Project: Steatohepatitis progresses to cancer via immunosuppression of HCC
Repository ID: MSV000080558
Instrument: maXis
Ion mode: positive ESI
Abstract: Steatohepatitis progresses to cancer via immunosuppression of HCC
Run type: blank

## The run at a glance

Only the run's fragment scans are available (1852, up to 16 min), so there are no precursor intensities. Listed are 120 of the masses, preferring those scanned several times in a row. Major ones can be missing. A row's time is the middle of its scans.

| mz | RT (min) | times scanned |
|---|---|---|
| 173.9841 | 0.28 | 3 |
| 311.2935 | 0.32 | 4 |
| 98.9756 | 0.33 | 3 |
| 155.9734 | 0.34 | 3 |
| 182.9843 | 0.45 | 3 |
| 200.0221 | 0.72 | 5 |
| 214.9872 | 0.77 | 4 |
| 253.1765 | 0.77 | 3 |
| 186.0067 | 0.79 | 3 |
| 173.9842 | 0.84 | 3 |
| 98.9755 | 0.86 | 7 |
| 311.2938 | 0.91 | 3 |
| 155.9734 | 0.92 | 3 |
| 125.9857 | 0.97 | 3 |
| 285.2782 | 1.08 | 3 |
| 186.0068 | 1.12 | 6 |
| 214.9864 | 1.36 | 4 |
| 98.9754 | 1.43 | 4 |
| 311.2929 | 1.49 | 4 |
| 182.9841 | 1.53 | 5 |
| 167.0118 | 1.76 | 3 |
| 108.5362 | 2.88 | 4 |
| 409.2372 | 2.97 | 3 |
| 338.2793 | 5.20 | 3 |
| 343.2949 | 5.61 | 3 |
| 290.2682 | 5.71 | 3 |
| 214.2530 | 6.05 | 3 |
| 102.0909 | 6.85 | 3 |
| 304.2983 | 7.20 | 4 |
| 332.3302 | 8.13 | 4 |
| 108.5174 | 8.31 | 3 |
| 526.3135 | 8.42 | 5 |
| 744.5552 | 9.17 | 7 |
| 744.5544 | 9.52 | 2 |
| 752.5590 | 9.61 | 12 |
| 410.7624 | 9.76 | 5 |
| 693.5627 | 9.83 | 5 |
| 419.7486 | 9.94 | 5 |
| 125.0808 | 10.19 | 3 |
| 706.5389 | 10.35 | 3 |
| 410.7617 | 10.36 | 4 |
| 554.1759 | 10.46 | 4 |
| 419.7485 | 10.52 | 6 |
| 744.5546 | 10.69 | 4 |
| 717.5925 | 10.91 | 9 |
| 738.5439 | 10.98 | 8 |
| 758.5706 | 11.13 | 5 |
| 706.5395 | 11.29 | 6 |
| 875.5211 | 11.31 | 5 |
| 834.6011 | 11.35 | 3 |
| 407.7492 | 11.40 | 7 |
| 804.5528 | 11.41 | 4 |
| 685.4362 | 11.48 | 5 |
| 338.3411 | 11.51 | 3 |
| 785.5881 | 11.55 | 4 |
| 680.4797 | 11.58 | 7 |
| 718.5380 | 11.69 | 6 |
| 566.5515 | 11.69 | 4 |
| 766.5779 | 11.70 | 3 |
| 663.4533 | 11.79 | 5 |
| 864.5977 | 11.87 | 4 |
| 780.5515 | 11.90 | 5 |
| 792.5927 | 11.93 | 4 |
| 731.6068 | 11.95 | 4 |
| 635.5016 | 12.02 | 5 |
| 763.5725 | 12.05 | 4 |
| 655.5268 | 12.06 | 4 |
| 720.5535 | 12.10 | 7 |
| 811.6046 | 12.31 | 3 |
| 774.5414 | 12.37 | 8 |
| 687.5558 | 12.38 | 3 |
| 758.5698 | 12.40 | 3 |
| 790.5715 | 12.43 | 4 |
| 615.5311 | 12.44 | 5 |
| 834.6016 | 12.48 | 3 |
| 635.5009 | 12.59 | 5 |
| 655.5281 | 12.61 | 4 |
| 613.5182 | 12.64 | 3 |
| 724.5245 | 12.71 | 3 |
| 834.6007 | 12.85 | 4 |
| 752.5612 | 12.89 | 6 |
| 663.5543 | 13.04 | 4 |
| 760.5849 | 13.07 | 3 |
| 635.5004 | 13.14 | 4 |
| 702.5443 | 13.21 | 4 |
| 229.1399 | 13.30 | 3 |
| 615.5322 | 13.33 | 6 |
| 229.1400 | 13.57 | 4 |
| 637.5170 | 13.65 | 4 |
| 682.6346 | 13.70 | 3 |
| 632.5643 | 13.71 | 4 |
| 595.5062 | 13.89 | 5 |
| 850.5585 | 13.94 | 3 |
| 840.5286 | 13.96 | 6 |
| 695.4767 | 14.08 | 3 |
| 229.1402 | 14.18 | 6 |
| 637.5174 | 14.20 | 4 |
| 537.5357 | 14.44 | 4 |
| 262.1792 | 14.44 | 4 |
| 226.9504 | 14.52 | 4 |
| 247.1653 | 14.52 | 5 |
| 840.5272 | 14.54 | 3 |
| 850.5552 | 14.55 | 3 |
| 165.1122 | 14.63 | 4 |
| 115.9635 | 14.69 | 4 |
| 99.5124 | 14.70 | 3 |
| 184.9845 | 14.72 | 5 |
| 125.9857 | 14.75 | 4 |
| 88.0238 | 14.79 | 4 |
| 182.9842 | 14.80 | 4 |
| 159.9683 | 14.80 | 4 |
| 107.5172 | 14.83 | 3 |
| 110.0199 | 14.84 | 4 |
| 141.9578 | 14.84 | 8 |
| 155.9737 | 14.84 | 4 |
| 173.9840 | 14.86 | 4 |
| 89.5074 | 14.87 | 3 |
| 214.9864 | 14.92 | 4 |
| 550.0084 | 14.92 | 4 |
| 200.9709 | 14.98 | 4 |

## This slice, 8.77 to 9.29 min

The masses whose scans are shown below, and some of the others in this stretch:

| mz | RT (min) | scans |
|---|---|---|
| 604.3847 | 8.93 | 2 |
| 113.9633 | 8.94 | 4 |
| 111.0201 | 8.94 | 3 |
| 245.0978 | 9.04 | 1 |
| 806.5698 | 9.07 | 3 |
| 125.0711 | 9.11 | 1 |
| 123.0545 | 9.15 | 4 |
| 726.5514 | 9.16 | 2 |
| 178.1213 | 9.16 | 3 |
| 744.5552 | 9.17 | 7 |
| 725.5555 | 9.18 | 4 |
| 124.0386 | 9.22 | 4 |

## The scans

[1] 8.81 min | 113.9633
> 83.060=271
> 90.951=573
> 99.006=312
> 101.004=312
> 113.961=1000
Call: Likely inorganic or metal-containing ion. A better scan would help confirm this. Estimated probability 0.78.

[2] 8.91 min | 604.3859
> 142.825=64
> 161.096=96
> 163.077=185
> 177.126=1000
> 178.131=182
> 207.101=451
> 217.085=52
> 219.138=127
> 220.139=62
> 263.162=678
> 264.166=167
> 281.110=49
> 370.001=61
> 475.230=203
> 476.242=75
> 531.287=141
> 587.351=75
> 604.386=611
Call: Likely Cc1cc(CCC(=O)OCCOCCOCCOC(=O)CCc2cc(C)c(O)c(C(C)(C)C)c2)cc(C(C)(C)C)c1O (C34H50O8, [M+NH4]+). Estimated probability 0.76. Class: Benzene and substituted derivatives.
Peaks:
  604.386 C34H54NO8+ (precursor)
  587.351 C34H51O8+ (loss of NH3)
  475.230 C26H35O8+
  263.162 C16H23O3+ (*CCOC(=O)CCc1cc(C)c(O)c(C(C)(C)C)c1)
  219.138 C14H19O2+ (*C(=O)CCc1cc(C)c(O)c(C(C)(C)C)c1)
  217.085 C13H13O3+
  207.101 C12H15O3+
  177.126 C12H17O+ (*Cc1cc(C)c(O)c(C(C)(C)C)c1)
  161.096 C11H13O+
Ranked candidates for C34H50O8 [M+NH4]+:
  Cc1cc(CCC(=O)OCCOCCOCCOC(=O)CCc2cc(C)c(O)c(C(C)(C)C)c2)cc(C(C)(C)C)c1O 0.76
  Cc1cc(O)c(C(C)(C)C)cc1CCC(=O)OCCOCCOCCOC(=O)CCc1cc(C(C)(C)C)c(O)cc1C 0.05
  something else 0.19

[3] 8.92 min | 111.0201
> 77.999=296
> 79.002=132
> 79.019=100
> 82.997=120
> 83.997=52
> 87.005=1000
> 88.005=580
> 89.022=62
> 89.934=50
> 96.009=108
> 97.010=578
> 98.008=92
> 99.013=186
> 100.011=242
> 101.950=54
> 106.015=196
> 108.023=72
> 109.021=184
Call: No formula scored well. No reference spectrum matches.

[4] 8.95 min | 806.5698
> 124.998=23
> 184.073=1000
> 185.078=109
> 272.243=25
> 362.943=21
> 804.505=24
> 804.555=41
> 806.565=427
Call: phosphatidylcholine; PC 38:6; C46H80NO8P; [M+H]+.
Peaks:
  806.565 C46H81NO8P+ (precursor)
  184.073 C5H15NO4P+

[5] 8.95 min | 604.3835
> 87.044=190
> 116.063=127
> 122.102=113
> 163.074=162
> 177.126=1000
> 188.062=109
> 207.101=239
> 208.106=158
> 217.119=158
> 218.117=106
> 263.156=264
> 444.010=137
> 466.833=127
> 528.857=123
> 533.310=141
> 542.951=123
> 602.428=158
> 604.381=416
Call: [M+NH4]+ of C34H50O8; best candidate, uncertain: Cc1cc(CCC(=O)OCCOCCOCCOC(=O)CCc2cc(C)c(O)c(C(C)(C)C)c2)cc(C(C)(C)C)c1O. Estimated probability 0.54. Class: Benzene and substituted derivatives.
Peaks:
  604.381 C34H54NO8+ (precursor)
  533.310 C30H45O8+ (loss of C4H9N)
  218.117 C13H16NO2+
  207.101 C12H15O3+
  177.126 C12H17O+
  163.074 C10H11O2+
  87.044 C4H7O2+
Ranked candidates for C34H50O8 [M+NH4]+:
  Cc1cc(CCC(=O)OCCOCCOCCOC(=O)CCc2cc(C)c(O)c(C(C)(C)C)c2)cc(C(C)(C)C)c1O 0.54
  something else 0.46

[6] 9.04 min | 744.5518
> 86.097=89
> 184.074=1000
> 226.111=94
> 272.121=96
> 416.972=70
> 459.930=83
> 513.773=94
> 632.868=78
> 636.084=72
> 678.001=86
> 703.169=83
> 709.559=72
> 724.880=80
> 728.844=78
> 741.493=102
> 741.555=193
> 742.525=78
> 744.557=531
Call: Best ion formula, uncertain: C41H79NO8P+. Estimated probability 0.74. Class: Glycerophospholipids.
Peaks:
  744.557 C41H79NO8P+ (precursor)
  86.097 C5H12N+

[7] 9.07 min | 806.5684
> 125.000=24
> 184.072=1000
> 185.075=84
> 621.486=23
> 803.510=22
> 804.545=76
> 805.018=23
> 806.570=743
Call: Level 3: PC 38:6 | C46H80NO8P | [M+H]+.
Peaks:
  806.570 C46H81NO8P+ (precursor)
  184.072 C5H15NO4P+

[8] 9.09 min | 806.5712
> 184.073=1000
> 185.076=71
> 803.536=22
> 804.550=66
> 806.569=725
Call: [M+H]+ of PC 38:6, C46H80NO8P (rule-based lipid annotation). Sum composition; the individual chains are not resolved.
Peaks:
  806.569 C46H81NO8P+ (precursor)
  184.073 C5H15NO4P+

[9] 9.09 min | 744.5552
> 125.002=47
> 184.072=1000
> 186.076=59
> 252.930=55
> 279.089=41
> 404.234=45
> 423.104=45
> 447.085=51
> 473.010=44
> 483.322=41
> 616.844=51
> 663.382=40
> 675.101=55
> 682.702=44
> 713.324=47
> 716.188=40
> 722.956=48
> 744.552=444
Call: Best ion formula, uncertain: C41H79NO8P+. Estimated probability 0.80. Class: Glycerophospholipids.
Peaks:
  744.552 C41H79NO8P+ (precursor)
  483.322 C27H48O5P+
  184.072 C5H15NO4P+

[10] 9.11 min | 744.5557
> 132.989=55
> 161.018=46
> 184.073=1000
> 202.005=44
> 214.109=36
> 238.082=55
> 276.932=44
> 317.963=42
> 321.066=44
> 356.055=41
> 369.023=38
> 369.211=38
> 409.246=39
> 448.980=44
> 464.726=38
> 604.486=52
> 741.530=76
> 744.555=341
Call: Best ion formula, uncertain: C41H79NO8P+. Estimated probability 0.74. Class: Glycerophospholipids.
Peaks:
  744.555 C41H79NO8P+ (precursor)
  238.082 C8H17NO5P+
  184.073 C5H15NO4P+

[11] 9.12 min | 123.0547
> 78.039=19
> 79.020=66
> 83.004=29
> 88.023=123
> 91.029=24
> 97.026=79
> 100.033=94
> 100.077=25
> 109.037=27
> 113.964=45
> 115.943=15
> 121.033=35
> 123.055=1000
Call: Best ion formula, uncertain: C6H7N2O+. A better scan would help confirm this.

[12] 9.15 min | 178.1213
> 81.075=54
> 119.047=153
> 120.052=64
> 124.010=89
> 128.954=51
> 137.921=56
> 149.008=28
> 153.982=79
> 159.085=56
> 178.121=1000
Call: Best ion formula, uncertain: C11H16NO+. A better scan would help confirm this.

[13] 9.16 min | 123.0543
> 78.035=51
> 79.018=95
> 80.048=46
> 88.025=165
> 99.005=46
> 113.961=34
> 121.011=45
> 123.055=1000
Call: Ion C6H7N2O+, likely [M+H]+ of C6H6N2O; structure open.

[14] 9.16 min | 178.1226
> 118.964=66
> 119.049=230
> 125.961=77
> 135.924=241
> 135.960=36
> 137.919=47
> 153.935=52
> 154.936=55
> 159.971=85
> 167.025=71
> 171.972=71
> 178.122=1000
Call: Best ion formula, uncertain: C11H16NO+. A better scan would help confirm this.

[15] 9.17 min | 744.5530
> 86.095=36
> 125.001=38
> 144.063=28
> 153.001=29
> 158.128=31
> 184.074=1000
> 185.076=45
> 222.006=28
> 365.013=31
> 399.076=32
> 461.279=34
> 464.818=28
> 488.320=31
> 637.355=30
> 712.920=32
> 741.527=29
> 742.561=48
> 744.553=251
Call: Ion formula C41H79NO8P+; adduct and structure open. Estimated probability 1.00. Class: Glycerophospholipids.

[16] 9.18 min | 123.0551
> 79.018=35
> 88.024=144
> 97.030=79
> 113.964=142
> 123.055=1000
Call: Best ion formula, uncertain: C6H7N2O+. A better scan would help confirm this.

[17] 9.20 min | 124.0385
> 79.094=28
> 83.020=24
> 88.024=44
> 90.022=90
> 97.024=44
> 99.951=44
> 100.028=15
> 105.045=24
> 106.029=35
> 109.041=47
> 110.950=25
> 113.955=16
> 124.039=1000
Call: Best ion formula, uncertain: C6H6NO2+. A better scan would help confirm this.

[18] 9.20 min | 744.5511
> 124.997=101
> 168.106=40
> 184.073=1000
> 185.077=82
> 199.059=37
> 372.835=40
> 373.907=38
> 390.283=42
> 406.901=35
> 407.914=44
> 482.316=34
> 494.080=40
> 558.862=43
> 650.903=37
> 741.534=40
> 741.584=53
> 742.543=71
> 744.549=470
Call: Ion formula C41H79NO8P+; adduct and structure open. Estimated probability 0.92. Class: Glycerophospholipids.
Peaks:
  184.073 C5H15NO4P+

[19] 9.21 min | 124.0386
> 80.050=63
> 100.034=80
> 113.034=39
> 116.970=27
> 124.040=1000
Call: Ion formula C6H6NO2+; adduct and structure open. A better scan would help confirm this.

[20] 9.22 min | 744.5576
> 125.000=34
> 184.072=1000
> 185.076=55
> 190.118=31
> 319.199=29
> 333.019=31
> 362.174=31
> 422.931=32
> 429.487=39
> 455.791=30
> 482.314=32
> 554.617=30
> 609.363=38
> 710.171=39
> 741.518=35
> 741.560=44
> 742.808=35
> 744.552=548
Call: Best ion formula, uncertain: C41H79NO8P+. Estimated probability 0.79. Class: Glycerophospholipids.
Peaks:
  744.552 C41H79NO8P+ (precursor)
  184.072 C5H15NO4P+

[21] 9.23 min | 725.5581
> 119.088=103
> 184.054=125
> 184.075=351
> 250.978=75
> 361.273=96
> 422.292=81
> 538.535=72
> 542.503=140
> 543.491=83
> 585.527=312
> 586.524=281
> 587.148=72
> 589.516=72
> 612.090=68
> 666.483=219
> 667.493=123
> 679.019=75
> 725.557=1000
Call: Tentatively the lipid SM 36:3;O3 (C41H79N2O7P, [M+H-H2O]+).

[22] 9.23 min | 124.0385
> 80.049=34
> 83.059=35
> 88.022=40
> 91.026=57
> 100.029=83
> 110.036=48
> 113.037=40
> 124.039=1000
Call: Ion formula C6H6NO2+; adduct and structure open. A better scan would help confirm this.

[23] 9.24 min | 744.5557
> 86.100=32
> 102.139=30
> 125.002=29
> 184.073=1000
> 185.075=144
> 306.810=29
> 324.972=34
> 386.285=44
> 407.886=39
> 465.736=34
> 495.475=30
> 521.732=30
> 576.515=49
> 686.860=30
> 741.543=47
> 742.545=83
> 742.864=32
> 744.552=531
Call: Ion formula C41H79NO8P+; adduct and structure open. Estimated probability 0.97. Class: Glycerophospholipids.
Peaks:
  744.552 C41H79NO8P+ (precursor)
  184.073 C5H15NO4P+

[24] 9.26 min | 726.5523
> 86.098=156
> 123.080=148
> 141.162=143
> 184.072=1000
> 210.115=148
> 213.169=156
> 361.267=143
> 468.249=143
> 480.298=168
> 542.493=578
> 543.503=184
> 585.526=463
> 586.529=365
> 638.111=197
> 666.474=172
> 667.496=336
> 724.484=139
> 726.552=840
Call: No formula scored well. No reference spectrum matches.

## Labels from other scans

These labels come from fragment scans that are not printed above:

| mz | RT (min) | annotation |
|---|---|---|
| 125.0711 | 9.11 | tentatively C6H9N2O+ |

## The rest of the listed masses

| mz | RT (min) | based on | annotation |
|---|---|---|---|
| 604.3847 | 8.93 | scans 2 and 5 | likely Cc1cc(CCC(=O)OCCOCCOCCOC(=O)CCc2cc(C)c(O)c(C(C)(C)C)c2)cc(C(C)(C)C)c1O, C34H50O8 [M+NH4]+, usually a lab contaminant |
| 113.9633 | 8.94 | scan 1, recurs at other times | probably an inorganic or metal-containing ion (perhaps background, or a peak's tail) |
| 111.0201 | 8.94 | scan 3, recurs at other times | unknown (perhaps background, or a peak's tail) |
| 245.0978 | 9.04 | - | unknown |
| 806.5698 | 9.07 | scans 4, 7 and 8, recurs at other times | PC 38:6, C46H80NO8P [M+H]+ (perhaps background, or a peak's tail) |
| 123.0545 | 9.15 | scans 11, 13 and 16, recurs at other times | probably C6H6N2O [M+H]+ (perhaps background, or a peak's tail) |
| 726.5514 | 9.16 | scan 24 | unknown |
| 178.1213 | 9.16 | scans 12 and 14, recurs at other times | tentatively C11H16NO+ (perhaps background, or a peak's tail) |
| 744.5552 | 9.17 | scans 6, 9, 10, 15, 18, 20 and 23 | tentatively C41H79NO8P+ |
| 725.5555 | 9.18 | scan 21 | tentatively SM 36:3;O3, C41H79N2O7P [M+H-H2O]+ |
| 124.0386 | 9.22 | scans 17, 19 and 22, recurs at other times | tentatively C6H6NO2+ (perhaps background, or a peak's tail) |